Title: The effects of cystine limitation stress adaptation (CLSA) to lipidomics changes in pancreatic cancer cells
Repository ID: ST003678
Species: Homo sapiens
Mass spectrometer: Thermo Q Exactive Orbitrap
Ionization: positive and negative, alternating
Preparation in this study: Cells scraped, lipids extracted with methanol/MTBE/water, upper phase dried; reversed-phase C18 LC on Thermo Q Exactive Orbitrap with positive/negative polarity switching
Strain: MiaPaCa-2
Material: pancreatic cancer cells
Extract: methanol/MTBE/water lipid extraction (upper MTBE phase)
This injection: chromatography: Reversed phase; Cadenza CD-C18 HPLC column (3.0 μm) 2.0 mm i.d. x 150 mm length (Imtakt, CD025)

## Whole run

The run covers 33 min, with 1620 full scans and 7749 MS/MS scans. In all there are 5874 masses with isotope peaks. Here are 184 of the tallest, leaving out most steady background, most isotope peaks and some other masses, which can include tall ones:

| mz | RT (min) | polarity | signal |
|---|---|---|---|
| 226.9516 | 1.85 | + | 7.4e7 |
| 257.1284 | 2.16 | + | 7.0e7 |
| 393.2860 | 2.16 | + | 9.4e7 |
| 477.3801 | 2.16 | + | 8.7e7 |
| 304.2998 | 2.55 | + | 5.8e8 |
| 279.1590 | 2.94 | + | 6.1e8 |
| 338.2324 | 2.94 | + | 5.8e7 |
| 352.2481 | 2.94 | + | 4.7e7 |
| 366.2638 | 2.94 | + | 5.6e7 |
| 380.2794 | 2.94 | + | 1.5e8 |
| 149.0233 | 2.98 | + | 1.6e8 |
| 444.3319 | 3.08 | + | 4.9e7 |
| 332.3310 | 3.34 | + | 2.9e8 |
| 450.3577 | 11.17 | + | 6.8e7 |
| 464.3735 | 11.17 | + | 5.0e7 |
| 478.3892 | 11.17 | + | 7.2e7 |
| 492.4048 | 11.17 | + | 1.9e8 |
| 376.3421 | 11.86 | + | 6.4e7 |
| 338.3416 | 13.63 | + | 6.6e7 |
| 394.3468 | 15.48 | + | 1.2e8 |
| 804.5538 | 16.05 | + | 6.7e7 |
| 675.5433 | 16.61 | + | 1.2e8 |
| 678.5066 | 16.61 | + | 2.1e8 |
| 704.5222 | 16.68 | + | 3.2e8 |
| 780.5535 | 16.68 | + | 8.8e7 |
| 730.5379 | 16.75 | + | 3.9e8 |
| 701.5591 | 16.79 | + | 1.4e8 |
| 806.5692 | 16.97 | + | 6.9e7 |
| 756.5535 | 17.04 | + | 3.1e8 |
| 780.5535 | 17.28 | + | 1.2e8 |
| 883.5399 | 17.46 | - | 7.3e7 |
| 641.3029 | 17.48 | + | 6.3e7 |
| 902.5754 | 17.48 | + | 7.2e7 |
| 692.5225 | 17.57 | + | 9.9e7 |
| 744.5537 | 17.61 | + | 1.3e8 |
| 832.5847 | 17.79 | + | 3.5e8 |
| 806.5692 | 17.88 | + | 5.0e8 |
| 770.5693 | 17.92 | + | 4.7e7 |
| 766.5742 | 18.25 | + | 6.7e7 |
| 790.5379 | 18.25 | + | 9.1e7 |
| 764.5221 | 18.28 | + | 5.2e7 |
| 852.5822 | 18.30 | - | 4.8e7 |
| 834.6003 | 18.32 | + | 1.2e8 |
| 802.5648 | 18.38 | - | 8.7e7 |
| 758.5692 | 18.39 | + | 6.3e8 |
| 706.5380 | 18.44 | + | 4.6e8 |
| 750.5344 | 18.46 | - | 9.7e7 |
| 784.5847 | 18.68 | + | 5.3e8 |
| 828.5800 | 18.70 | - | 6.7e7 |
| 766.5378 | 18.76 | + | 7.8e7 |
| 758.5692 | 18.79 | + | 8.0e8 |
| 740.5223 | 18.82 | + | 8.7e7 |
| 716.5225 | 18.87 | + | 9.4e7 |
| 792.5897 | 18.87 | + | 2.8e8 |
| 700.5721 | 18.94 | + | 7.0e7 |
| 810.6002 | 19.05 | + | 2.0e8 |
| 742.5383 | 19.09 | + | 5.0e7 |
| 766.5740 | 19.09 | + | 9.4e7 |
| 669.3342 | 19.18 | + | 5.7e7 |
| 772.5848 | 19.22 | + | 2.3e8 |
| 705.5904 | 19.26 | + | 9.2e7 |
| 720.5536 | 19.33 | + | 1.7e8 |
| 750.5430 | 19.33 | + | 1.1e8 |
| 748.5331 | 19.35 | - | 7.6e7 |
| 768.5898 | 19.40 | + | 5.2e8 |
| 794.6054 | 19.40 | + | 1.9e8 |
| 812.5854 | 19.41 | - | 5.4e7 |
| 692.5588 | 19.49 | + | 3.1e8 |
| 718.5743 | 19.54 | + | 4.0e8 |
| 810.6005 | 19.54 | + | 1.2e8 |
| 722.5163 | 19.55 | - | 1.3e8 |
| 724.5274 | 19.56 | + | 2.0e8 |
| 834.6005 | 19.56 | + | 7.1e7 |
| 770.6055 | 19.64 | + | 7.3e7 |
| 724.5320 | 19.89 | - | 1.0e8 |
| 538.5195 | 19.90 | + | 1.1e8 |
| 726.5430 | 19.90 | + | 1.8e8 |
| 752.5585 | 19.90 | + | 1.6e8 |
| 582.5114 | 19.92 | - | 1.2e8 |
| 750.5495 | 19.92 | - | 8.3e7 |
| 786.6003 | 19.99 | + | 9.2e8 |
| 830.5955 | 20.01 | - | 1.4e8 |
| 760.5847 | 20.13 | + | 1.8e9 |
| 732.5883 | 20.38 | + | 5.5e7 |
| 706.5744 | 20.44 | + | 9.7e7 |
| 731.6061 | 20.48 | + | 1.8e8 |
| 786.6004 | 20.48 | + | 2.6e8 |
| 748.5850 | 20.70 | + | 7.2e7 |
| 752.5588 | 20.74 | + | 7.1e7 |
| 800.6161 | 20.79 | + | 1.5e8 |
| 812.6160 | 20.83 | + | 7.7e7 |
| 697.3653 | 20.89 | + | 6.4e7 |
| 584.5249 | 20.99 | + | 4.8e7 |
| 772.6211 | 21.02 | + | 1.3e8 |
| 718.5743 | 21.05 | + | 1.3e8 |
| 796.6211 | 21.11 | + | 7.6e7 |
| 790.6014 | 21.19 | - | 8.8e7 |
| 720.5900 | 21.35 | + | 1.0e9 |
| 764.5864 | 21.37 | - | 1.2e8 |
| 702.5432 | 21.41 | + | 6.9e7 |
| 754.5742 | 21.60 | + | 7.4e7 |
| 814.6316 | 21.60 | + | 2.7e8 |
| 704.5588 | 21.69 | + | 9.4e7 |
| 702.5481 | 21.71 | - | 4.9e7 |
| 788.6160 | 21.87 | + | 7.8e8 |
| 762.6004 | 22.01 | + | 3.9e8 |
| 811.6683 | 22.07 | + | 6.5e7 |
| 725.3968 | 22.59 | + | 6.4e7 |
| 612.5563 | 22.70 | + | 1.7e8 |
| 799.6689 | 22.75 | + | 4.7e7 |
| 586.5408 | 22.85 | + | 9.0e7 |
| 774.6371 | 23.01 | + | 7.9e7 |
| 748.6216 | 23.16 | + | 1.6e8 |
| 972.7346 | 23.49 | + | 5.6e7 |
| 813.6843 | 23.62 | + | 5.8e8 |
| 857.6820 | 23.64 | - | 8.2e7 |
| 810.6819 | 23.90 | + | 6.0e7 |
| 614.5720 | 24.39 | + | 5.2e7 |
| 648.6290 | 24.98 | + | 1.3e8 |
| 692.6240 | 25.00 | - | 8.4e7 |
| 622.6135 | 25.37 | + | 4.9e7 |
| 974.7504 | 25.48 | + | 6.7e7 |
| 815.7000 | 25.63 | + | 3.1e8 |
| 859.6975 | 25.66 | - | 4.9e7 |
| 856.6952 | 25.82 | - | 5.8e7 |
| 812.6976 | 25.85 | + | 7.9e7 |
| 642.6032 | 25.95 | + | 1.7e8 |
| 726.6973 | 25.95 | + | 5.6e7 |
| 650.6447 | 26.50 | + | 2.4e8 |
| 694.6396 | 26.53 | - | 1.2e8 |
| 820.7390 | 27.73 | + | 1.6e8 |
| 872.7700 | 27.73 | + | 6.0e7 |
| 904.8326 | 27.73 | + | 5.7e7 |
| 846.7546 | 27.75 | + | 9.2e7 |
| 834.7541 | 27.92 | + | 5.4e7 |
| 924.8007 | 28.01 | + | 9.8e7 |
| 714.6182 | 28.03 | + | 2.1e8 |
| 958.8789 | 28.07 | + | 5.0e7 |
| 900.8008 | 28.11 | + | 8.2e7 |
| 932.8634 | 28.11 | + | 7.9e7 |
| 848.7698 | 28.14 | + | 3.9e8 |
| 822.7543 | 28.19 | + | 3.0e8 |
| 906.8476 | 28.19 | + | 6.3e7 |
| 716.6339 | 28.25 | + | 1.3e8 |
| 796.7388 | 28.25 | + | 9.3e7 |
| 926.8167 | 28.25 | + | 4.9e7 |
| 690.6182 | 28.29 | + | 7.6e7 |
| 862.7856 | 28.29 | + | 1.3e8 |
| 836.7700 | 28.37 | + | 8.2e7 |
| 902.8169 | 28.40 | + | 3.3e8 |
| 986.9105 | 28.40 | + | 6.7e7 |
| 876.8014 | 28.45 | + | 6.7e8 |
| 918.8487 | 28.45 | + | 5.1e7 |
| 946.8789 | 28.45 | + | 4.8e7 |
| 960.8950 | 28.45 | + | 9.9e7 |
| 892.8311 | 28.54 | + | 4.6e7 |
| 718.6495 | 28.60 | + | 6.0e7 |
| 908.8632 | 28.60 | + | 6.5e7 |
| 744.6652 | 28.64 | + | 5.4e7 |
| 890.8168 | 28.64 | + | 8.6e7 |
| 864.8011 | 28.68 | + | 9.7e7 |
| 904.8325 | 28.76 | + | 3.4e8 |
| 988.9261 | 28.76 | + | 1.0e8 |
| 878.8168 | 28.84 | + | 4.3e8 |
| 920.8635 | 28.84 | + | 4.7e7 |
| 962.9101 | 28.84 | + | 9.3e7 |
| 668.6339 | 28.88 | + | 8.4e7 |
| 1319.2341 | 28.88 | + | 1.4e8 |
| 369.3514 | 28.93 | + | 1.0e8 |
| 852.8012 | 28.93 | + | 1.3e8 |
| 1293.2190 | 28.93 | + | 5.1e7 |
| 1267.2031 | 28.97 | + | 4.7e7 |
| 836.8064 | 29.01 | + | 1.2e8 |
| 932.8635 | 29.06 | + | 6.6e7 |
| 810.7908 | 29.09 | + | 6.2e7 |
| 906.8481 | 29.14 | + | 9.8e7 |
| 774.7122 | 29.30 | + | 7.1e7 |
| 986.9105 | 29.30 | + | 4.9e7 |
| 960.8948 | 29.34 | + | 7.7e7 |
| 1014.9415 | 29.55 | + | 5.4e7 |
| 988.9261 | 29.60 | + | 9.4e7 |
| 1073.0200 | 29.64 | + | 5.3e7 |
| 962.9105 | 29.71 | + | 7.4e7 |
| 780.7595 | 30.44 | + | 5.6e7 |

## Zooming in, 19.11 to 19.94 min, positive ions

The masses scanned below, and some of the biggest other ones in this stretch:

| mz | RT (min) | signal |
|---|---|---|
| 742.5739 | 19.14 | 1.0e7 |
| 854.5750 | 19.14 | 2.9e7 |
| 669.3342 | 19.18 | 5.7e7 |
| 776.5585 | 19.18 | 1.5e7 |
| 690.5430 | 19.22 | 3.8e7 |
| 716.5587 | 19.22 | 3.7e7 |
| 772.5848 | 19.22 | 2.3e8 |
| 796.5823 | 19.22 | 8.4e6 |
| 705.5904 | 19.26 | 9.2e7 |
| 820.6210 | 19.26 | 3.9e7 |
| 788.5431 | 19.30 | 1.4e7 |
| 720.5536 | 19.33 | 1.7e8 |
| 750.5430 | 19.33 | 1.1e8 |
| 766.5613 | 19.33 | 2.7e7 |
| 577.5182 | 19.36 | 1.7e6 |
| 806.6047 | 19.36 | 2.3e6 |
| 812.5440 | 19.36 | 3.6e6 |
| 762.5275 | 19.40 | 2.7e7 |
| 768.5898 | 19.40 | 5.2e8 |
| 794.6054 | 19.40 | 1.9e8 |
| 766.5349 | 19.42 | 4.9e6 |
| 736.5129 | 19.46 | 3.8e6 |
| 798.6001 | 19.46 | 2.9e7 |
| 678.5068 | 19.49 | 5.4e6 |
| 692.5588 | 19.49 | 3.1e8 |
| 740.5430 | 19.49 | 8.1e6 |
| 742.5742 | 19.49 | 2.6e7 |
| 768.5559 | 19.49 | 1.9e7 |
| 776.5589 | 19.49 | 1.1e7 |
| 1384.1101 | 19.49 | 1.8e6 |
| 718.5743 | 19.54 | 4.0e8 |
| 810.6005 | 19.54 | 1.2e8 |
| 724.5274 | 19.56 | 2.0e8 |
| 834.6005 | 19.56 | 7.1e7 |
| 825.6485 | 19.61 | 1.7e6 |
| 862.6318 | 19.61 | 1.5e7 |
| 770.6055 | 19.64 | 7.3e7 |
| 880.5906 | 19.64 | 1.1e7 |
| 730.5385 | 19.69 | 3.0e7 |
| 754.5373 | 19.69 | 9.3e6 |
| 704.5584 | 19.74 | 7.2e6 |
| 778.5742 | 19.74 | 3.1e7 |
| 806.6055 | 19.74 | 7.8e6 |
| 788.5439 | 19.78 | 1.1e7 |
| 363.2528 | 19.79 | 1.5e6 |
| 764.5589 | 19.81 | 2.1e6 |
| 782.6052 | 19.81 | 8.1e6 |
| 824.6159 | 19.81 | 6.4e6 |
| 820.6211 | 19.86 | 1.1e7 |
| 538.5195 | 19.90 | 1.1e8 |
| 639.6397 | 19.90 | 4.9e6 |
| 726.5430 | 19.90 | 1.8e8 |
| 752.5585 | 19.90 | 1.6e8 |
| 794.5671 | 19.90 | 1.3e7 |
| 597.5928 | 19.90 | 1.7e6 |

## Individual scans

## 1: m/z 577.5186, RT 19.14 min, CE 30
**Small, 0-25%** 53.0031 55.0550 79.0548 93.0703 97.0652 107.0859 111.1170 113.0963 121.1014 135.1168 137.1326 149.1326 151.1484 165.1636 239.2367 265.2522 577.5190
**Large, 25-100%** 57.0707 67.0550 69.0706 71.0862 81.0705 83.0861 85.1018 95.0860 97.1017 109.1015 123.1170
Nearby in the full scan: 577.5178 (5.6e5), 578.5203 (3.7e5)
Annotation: Tentative composition C37H69O4+.
Peak assignments:
577.5190: C37H69O4+ (precursor)
265.2522: C18H33O+
239.2367: C16H31O+
165.1636: C12H21+
151.1484: C11H19+
149.1326: C11H17+
137.1326: C10H17+
135.1168: C10H15+
123.1170: C9H15+
121.1014: C9H13+
113.0963: C7H13O+
111.1170: C8H15+
109.1015: C8H13+
107.0859: C8H11+
97.1017: C7H13+
97.0652: C6H9O+
95.0860: C7H11+
93.0703: C7H9+
85.1018: C6H13+
83.0861: C6H11+
81.0705: C6H9+
79.0548: C6H7+
71.0862: C5H11+
69.0706: C5H9+
67.0550: C5H7+
57.0707: C4H9+
55.0550: C4H7+

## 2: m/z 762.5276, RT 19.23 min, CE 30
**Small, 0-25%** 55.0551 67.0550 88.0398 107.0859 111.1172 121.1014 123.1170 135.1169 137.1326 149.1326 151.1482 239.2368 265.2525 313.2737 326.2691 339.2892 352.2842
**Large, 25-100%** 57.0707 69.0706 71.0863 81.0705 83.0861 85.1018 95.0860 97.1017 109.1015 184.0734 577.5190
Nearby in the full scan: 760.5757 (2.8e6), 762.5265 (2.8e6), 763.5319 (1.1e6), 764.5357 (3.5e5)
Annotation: phosphatidylserine; PS 34:1; C40H76NO10P; [M+H]+.
Peak assignments:
577.5190: C37H69O4+ (C3H8NO6P lost)
352.2842: C21H38NO3+
339.2892: C21H39O3+
326.2691: C19H36NO3+
313.2737: C19H37O3+
265.2525: C18H33O+
239.2368: C16H31O+
151.1482: C11H19+
149.1326: C11H17+
137.1326: C10H17+
135.1169: C10H15+
123.1170: C9H15+
121.1014: C9H13+
111.1172: C8H15+
109.1015: C8H13+
107.0859: C8H11+
97.1017: C7H13+
95.0860: C7H11+
88.0398: C3H6NO2+
85.1018: C6H13+
83.0861: C6H11+
81.0705: C6H9+
71.0863: C5H11+
69.0706: C5H9+
67.0550: C5H7+
57.0707: C4H9+
55.0551: C4H7+

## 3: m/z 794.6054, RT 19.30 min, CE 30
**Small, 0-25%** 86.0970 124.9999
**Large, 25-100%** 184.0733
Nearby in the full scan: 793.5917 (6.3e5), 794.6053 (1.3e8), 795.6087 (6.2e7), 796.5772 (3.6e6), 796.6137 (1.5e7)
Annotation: Lipid: PC O-38:5 (C46H84NO7P, [M+H]+).
Peak assignments:
184.0733: C5H15NO4P+
86.0970: C5H12N+

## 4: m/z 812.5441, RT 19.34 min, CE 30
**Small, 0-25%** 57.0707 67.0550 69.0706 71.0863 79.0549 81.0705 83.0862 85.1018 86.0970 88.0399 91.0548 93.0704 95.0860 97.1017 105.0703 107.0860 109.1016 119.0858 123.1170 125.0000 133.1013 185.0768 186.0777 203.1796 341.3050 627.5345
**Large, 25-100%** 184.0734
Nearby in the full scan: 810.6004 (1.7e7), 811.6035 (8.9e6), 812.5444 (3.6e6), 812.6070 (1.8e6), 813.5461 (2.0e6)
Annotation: Lipid PS 38:4 (C44H78NO10P, [M+H]+); chains and positions are not fixed. (p = 0.92).
Peak assignments:
341.3050: C21H41O3+
184.0734: C5H15NO4P+
119.0858: C9H11+
109.1016: C8H13+
95.0860: C7H11+
91.0548: C7H7+
86.0970: C5H12N+
85.1018: C6H13+
81.0705: C6H9+
71.0863: C5H11+
67.0550: C5H7+
57.0707: C4H9+

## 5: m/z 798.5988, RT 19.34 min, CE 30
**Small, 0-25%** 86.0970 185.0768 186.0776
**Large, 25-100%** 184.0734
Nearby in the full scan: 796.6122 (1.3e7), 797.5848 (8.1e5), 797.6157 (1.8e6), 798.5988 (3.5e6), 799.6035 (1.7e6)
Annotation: The ion is C45H85NO8P+. (p = 1.00).
Peak assignments:
184.0734: C5H15NO4P+
86.0970: C5H12N+

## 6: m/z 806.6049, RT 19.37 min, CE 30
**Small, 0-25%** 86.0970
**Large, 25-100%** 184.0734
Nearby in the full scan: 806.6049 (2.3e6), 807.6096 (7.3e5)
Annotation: The ion is C47H85NO7P+. (p = 0.99).
Peak assignments:
184.0734: C5H15NO4P+
86.0970: C5H12N+

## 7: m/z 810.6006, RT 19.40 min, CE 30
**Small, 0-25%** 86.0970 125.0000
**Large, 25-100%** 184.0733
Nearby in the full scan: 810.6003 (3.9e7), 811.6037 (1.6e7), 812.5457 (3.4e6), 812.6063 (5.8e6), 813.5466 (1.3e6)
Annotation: Likely formula C46H84NO8P ([M+H]+, ion C46H85NO8P+). (p = 0.93).
Peak assignments:
184.0733: C5H15NO4P+
86.0970: C5H12N+

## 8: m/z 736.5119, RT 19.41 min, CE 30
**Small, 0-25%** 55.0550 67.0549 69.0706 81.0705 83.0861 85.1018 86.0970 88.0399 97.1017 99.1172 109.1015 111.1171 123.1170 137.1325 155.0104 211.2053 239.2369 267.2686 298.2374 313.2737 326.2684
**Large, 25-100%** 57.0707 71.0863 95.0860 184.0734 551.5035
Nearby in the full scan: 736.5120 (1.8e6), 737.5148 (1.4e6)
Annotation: Fragments are those of a phosphatidylserine. Mass fits PS 32:0, C38H74NO10P, as [M+H]+.
Peak assignments:
551.5035: C35H67O4+ (C3H8NO6P lost)
326.2684: C19H36NO3+
313.2737: C19H37O3+
239.2369: C16H31O+
211.2053: C14H27O+
137.1325: C10H17+
123.1170: C9H15+
111.1171: C8H15+
109.1015: C8H13+
97.1017: C7H13+
95.0860: C7H11+
88.0399: C3H6NO2+
85.1018: C6H13+
83.0861: C6H11+
81.0705: C6H9+
71.0863: C5H11+
69.0706: C5H9+
67.0549: C5H7+
57.0707: C4H9+

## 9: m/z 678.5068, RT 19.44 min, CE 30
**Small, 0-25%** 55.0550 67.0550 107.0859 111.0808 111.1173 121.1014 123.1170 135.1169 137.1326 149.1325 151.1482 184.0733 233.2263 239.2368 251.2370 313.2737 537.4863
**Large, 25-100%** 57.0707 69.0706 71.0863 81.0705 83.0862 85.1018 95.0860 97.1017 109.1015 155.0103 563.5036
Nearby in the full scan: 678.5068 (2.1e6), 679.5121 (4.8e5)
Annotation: The ion is C36H73NO8P+. (p = 1.00).
Peak assignments:
537.4863: C34H65O4+ (C2H8NO4P lost)
313.2737: C19H37O3+
251.2370: C17H31O+
239.2368: C16H31O+
233.2263: C17H29+
184.0733: C5H15NO4P+
155.0103: C3H8O5P+
151.1482: C11H19+
149.1325: C11H17+
137.1326: C10H17+
135.1169: C10H15+
123.1170: C9H15+
121.1014: C9H13+
111.1173: C8H15+
111.0808: C7H11O+
109.1015: C8H13+
97.1017: C7H13+
95.0860: C7H11+
85.1018: C6H13+
83.0862: C6H11+
81.0705: C6H9+
71.0863: C5H11+
69.0706: C5H9+
67.0550: C5H7+
57.0707: C4H9+
55.0550: C4H7+

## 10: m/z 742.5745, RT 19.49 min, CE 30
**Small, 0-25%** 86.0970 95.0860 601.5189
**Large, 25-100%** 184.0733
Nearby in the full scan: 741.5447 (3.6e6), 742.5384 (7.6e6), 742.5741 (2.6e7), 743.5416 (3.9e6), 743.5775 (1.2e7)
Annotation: ether phosphatidylcholine; PC O-34:3; C42H80NO7P; [M+H]+.
Peak assignments:
184.0733: C5H15NO4P+
86.0970: C5H12N+

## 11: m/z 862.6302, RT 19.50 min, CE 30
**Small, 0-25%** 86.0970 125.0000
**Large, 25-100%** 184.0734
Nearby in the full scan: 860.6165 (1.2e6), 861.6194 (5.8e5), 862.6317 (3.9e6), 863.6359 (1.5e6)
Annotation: phosphatidylcholine; PC 42:6; C50H88NO8P; [M+H]+.
Peak assignments:
184.0734: C5H15NO4P+
86.0970: C5H12N+

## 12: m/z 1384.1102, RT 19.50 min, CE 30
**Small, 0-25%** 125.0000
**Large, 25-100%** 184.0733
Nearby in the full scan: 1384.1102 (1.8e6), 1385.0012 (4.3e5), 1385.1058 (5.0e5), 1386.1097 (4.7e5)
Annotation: Probably PC O-30:0, C38H78NO7P, as [2M+H]+. Another ion of the same compound would help confirm this. (p = 0.78).
Peak assignments:
184.0733: C5H15NO4P+

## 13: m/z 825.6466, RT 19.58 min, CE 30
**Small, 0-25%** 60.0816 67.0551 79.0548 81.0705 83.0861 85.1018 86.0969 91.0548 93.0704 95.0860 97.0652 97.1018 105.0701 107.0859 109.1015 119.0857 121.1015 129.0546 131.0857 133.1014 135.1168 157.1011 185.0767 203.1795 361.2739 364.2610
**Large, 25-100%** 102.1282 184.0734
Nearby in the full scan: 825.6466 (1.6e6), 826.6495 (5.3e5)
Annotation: Tentative composition C45H91N2NaO7P+. This spectrum alone may not be enough to confirm it. (p = 0.79).
Peak assignments:
203.1795: C15H23+
121.1015: C9H13+
119.0857: C9H11+
109.1015: C8H13+
107.0859: C8H11+
105.0701: C8H9+
102.1282: C6H16N+
97.0652: C6H9O+
95.0860: C7H11+
93.0704: C7H9+
91.0548: C7H7+
86.0969: C5H12N+
83.0861: C6H11+
81.0705: C6H9+
79.0548: C6H7+
67.0551: C5H7+
60.0816: C3H10N+

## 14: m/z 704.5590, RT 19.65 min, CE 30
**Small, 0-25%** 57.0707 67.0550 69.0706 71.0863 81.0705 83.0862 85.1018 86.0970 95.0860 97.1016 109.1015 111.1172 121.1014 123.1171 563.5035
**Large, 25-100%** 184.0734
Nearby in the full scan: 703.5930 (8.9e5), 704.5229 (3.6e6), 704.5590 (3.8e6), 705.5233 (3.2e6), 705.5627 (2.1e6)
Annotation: Lipid: PC O-31:1 (C39H78NO7P, [M+H]+).
Peak assignments:
563.5035: C36H67O4+
184.0734: C5H15NO4P+
109.1015: C8H13+
95.0860: C7H11+
86.0970: C5H12N+
83.0862: C6H11+
81.0705: C6H9+
71.0863: C5H11+
57.0707: C4H9+

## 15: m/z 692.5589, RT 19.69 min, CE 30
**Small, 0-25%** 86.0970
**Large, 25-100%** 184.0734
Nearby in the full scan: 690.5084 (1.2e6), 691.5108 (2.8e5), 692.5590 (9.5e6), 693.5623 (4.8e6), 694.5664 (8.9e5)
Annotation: Elutes with scan 12, and together they fit one molecule, C38H78NO7P, as [2M+H]+ there and [M+H]+ here. Lipid: PC O-30:0 (C38H78NO7P, [M+H]+).
Peak assignments:
184.0734: C5H15NO4P+
86.0970: C5H12N+

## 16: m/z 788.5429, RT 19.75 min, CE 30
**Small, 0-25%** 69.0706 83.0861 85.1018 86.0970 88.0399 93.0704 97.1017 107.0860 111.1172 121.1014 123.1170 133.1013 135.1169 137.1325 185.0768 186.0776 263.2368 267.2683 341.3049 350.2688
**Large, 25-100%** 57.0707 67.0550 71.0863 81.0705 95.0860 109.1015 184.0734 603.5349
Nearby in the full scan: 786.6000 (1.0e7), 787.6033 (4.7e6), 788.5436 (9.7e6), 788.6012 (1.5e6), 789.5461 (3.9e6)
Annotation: Fragments are those of a phosphatidylserine. Mass fits PS 36:2, C42H78NO10P, as [M+H]+.
Peak assignments:
603.5349: C39H71O4+ (C3H8NO6P lost)
350.2688: C21H36NO3+
341.3049: C21H41O3+
267.2683: C18H35O+
263.2368: C18H31O+
137.1325: C10H17+
135.1169: C10H15+
133.1013: C10H13+
123.1170: C9H15+
121.1014: C9H13+
111.1172: C8H15+
109.1015: C8H13+
107.0860: C8H11+
97.1017: C7H13+
95.0860: C7H11+
93.0704: C7H9+
88.0399: C3H6NO2+
85.1018: C6H13+
83.0861: C6H11+
81.0705: C6H9+
71.0863: C5H11+
69.0706: C5H9+
67.0550: C5H7+
57.0707: C4H9+

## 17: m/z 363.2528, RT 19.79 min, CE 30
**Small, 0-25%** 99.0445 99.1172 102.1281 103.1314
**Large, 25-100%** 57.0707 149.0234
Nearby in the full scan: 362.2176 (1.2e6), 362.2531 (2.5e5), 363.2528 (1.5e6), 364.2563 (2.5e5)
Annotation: Tentative composition C22H35O4+. This spectrum alone may not be enough to confirm it. (p = 0.72).
Peak assignments:
149.0234: C8H5O3+
99.1172: C7H15+
57.0707: C4H9+
Structure candidates for C22H34O4 [M+H]+, most likely first:
Diisoheptyl phthalate, CC(C)CCCCOC(=O)c1ccccc1C(=O)OCCCCC(C)C (0.18)
Diheptyl phthalate, CCCCCCCOC(=O)c1ccccc1C(=O)OCCCCCCC (0.10)
none of these (0.72)

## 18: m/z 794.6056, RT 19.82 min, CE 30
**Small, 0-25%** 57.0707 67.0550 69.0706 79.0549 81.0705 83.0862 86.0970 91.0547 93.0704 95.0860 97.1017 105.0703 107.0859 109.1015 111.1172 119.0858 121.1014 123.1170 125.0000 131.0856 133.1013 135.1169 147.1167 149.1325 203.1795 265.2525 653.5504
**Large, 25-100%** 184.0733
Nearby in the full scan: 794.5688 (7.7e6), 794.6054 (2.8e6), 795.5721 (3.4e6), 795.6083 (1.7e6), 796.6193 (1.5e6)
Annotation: Likely formula C46H84NO7P ([M+H]+, ion C46H85NO7P+). (p = 0.86) The spectrum may be mixed.
Peak assignments:
184.0733: C5H15NO4P+
135.1169: C10H15+
121.1014: C9H13+
119.0858: C9H11+
109.1015: C8H13+
105.0703: C8H9+
97.1017: C7H13+
95.0860: C7H11+
93.0704: C7H9+
91.0547: C7H7+
86.0970: C5H12N+
83.0862: C6H11+
81.0705: C6H9+
69.0706: C5H9+
67.0550: C5H7+

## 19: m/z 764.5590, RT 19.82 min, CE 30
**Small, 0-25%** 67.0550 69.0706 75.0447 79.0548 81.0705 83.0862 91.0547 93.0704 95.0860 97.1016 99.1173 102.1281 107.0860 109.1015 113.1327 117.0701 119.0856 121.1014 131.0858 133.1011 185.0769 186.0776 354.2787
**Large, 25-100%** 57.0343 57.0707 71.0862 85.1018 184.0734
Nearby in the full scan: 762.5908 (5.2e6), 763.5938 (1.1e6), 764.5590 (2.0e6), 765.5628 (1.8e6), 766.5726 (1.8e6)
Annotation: Low-mass fragments fit 102.1281 C6H16N+, 99.1173 C7H15+, 97.1016 C7H13+, 95.0860 C7H11+, 93.0704 C7H9+, 85.1018 C6H13+, 83.0862 C6H11+, 81.0705 C6H9+, 79.0548 C6H7+, 71.0862 C5H11+, 69.0706 C5H9+, 67.0550 C5H7+.

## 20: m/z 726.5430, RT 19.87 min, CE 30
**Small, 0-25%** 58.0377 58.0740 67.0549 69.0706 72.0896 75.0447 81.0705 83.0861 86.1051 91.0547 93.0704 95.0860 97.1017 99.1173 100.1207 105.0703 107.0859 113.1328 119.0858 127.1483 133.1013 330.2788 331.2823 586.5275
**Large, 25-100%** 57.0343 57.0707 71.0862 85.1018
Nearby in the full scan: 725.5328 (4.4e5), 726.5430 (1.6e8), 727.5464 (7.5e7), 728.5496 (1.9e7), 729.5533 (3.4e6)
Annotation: Tentative composition C41H77NO7P+. (p = 0.82).
Peak assignments:
99.1173: C7H15+
85.1018: C6H13+
75.0447: C3H7O2+
71.0862: C5H11+
57.0707: C4H9+
57.0343: C3H5O+

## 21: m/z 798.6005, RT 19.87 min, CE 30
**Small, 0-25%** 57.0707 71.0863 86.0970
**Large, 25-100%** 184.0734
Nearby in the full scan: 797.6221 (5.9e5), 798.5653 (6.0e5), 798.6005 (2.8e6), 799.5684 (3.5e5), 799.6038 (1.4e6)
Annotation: Tentative composition C45H85NO8P+. (p = 0.89).
Peak assignments:
184.0734: C5H15NO4P+
86.0970: C5H12N+

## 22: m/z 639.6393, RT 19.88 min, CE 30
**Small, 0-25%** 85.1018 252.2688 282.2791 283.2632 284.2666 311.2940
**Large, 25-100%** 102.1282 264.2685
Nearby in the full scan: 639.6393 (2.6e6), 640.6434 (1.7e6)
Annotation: A weak lead: Cer 40:1;O2, C40H79NO3, [M+NH4]+. (p = 0.52).
Peak assignments:
283.2632: C18H35O2+
282.2791: C18H36NO+
264.2685: C18H34N+
252.2688: C17H34N+
102.1282: C6H16N+

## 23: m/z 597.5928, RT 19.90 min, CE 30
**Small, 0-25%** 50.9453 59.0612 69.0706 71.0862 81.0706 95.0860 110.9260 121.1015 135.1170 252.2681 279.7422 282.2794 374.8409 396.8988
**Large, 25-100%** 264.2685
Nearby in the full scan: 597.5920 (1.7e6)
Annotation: A weak lead: Cer 37:1;O2, C37H73NO3, [M+NH4]+. (p = 0.52).
Peak assignments:
282.2794: C18H36NO+
264.2685: C18H34N+
252.2681: C17H34N+
95.0860: C7H11+
81.0706: C6H9+
59.0612: C2H7N2+

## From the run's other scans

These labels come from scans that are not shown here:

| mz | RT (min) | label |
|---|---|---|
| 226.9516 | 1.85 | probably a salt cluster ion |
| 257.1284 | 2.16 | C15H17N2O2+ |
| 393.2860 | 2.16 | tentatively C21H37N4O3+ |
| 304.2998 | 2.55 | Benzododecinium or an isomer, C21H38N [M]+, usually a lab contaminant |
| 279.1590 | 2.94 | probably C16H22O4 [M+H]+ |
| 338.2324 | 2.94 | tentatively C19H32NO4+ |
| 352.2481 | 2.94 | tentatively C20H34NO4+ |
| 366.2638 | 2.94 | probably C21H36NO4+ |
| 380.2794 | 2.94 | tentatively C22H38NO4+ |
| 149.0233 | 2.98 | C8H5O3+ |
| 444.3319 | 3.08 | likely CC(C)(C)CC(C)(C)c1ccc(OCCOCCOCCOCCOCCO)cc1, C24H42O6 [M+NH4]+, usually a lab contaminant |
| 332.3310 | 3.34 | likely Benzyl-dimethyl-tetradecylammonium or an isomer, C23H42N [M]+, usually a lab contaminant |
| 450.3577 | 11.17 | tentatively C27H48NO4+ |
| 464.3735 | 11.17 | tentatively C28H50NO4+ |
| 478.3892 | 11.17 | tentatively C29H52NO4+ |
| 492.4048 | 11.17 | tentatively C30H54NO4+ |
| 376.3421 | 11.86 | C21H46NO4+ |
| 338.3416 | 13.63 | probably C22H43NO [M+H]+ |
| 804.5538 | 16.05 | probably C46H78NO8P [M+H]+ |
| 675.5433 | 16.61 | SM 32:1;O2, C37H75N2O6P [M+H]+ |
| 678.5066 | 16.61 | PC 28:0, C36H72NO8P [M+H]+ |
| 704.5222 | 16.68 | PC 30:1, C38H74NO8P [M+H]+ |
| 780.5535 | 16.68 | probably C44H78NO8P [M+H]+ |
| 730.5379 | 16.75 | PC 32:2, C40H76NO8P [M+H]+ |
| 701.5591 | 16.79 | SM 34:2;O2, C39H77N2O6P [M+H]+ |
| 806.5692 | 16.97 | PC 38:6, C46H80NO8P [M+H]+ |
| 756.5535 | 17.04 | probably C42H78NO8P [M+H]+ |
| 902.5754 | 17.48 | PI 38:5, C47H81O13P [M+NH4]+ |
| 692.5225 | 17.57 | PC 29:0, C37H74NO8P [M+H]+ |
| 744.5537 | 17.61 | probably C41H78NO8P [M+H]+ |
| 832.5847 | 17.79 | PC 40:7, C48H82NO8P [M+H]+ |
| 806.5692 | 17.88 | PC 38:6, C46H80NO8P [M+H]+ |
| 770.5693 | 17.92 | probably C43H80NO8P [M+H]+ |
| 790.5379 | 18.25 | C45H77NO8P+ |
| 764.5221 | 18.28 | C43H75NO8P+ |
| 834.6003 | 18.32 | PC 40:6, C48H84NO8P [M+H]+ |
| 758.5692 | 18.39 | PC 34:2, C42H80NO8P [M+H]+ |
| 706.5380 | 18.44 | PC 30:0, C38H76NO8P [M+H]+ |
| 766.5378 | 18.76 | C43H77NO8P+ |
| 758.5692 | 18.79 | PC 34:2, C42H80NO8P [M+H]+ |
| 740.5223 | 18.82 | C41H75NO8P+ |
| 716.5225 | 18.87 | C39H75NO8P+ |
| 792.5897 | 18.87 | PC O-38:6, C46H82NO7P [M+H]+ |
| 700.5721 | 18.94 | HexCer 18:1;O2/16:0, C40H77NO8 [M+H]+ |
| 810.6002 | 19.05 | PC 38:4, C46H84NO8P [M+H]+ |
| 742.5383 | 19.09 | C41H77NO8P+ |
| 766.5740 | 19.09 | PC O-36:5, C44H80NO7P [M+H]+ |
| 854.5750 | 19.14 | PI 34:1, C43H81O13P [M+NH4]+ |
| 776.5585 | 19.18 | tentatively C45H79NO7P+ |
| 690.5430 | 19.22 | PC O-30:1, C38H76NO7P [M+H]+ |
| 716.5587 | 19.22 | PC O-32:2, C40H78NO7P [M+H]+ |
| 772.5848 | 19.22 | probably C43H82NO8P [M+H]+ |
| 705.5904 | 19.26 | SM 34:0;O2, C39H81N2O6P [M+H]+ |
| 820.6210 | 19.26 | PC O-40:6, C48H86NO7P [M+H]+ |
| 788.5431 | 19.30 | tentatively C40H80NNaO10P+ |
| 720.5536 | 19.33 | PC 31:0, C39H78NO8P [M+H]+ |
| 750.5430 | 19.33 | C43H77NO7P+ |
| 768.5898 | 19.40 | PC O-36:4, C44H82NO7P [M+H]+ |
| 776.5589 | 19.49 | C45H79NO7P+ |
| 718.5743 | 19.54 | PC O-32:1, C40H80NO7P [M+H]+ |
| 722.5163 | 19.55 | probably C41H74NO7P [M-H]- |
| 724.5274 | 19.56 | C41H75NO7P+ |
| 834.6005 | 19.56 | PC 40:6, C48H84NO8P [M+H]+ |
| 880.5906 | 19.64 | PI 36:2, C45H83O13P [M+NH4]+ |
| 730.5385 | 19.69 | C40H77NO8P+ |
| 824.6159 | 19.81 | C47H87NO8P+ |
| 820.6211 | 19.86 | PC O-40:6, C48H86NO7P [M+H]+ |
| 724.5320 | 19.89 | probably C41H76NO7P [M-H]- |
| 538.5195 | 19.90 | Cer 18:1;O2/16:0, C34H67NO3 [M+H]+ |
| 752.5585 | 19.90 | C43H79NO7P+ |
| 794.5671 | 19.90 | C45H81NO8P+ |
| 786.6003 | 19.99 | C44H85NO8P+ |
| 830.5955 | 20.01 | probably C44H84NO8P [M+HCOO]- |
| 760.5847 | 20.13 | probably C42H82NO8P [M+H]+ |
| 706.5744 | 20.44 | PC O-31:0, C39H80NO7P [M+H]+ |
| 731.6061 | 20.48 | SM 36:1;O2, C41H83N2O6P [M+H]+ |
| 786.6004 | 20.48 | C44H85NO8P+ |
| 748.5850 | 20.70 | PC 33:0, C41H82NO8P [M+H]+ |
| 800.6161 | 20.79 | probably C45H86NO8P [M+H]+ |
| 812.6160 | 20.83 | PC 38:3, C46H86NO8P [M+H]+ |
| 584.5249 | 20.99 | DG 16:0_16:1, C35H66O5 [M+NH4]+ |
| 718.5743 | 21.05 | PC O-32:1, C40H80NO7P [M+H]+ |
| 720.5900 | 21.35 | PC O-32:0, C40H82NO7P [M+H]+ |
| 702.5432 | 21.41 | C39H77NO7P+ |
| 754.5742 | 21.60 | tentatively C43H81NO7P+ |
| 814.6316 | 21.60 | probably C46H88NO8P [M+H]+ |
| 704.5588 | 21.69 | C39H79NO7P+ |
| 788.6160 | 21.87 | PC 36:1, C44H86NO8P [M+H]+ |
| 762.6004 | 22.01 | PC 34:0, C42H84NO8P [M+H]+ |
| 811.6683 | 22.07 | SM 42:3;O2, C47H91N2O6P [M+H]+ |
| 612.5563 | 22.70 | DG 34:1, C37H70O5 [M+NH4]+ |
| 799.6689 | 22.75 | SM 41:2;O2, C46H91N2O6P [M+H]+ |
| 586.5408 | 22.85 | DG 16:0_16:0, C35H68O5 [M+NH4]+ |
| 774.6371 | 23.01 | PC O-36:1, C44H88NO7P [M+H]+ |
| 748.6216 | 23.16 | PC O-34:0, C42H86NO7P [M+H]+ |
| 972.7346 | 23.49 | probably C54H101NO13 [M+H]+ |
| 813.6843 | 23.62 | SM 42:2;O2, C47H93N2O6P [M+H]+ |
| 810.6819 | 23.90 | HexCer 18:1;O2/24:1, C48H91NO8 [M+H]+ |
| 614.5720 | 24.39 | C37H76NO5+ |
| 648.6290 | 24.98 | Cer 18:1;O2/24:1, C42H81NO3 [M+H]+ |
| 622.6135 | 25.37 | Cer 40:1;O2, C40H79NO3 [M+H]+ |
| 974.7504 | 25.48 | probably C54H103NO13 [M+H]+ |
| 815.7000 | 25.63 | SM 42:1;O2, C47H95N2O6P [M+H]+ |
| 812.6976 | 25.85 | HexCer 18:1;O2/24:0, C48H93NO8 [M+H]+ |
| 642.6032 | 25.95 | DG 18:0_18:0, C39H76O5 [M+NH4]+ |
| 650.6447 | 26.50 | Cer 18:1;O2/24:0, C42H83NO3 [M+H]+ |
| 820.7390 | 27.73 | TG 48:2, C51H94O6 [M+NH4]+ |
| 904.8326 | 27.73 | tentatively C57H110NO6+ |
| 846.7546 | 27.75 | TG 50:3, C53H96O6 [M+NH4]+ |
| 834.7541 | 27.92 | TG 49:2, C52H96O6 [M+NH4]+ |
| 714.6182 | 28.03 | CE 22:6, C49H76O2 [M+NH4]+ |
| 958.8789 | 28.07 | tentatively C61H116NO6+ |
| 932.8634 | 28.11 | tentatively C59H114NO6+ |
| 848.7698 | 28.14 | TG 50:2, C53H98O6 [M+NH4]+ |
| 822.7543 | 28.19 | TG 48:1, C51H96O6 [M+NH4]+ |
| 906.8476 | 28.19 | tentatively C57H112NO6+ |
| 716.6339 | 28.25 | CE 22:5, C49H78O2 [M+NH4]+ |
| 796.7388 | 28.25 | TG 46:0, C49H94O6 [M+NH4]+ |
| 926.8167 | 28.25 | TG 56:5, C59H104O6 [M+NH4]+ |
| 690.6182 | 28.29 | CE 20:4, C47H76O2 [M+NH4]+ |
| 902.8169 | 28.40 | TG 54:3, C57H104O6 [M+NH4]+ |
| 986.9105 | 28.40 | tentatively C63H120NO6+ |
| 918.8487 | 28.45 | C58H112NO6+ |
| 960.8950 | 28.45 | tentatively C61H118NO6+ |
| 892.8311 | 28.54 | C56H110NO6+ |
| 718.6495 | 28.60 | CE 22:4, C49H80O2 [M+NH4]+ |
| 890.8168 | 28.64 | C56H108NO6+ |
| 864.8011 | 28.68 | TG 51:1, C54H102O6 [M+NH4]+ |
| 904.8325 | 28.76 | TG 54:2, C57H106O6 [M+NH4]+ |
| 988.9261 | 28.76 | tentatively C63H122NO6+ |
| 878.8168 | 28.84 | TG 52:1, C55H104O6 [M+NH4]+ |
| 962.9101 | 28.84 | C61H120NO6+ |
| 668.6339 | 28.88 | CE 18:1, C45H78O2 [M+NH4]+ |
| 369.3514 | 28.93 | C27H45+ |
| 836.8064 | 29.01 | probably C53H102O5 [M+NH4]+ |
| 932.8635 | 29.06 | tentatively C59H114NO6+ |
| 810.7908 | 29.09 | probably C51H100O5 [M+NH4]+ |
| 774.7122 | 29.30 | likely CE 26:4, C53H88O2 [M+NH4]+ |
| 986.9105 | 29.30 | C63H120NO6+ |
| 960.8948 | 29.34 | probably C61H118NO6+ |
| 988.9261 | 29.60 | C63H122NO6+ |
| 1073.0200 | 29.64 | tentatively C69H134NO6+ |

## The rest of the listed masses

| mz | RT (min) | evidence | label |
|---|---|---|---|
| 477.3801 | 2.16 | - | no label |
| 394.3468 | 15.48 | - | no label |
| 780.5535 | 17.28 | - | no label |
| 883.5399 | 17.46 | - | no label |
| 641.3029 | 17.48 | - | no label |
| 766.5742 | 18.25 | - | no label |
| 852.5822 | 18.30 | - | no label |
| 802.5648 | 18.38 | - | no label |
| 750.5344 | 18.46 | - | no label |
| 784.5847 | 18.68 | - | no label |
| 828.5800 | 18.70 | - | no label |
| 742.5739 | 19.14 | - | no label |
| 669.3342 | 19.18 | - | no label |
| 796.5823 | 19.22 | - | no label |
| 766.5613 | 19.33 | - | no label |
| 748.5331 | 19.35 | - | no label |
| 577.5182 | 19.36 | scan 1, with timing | C37H69O4+, probably an in-source fragment of the molecule that gives 762.5275 (PS 34:1) |
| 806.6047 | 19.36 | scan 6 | C47H85NO7P+ |
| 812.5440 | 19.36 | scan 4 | PS 38:4, C44H78NO10P [M+H]+ |
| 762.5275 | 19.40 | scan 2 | PS 34:1, C40H76NO10P [M+H]+ |
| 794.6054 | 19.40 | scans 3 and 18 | PC O-38:5, C46H84NO7P [M+H]+ |
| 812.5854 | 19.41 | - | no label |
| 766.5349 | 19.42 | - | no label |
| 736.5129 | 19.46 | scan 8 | PS 32:0, C38H74NO10P [M+H]+ |
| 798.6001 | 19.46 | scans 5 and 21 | C45H85NO8P+ |
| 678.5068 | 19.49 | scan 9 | C36H73NO8P+ |
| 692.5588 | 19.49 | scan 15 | PC O-30:0, C38H78NO7P [M+H]+ |
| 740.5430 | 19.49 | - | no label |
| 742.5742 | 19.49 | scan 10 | PC O-34:3, C42H80NO7P [M+H]+ |
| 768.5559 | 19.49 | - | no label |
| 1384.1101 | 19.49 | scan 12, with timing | probably [2M+H]+ of the molecule that gives 692.5588 (PC O-30:0) |
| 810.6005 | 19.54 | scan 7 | probably C46H84NO8P [M+H]+ |
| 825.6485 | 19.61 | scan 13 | tentatively C45H91N2NaO7P+ |
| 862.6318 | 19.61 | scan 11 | PC 42:6, C50H88NO8P [M+H]+ |
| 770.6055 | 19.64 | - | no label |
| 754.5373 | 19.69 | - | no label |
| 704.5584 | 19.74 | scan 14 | PC O-31:1, C39H78NO7P [M+H]+ |
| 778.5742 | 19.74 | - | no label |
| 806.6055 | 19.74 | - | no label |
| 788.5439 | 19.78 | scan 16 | PS 36:2, C42H78NO10P [M+H]+ |
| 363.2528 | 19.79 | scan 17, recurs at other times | tentatively C22H35O4+ (perhaps background, or a peak's tail) |
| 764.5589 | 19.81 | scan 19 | no label |
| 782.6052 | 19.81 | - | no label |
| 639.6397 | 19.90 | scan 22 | tentatively Cer 40:1;O2, C40H79NO3 [M+NH4]+ |
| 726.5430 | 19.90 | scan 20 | tentatively C41H77NO7P+ |
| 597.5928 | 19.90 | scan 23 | tentatively Cer 37:1;O2, C37H73NO3 [M+NH4]+ |
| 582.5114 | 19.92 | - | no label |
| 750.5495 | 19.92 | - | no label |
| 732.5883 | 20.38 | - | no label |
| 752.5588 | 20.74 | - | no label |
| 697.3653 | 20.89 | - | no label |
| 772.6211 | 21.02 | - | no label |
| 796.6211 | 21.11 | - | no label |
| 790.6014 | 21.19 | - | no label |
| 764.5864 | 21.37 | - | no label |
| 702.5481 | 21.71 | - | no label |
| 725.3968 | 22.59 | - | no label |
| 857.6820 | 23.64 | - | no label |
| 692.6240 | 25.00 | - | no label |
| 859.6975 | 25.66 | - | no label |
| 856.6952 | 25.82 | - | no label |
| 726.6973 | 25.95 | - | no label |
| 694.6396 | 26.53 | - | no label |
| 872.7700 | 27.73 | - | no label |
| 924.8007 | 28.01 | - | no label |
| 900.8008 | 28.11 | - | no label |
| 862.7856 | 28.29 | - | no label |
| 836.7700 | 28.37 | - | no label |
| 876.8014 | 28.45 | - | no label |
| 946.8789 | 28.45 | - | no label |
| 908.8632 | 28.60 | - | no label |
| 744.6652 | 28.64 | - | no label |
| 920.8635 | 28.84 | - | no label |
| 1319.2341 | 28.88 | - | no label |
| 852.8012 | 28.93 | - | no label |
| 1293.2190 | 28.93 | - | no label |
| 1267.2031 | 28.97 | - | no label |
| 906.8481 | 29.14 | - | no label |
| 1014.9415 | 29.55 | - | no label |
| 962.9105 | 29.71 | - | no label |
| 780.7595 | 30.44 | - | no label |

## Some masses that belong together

- At 19.40 min, 2 masses probably come from one molecule, PS 34:1 (C40H76NO10P): 762.5275 [M+H]+ and 577.5182 fragment.
- At 19.49 min, 2 masses probably come from one molecule, PC O-30:0 (C38H78NO7P): 692.5588 [M+H]+ and 1384.1101 [2M+H]+.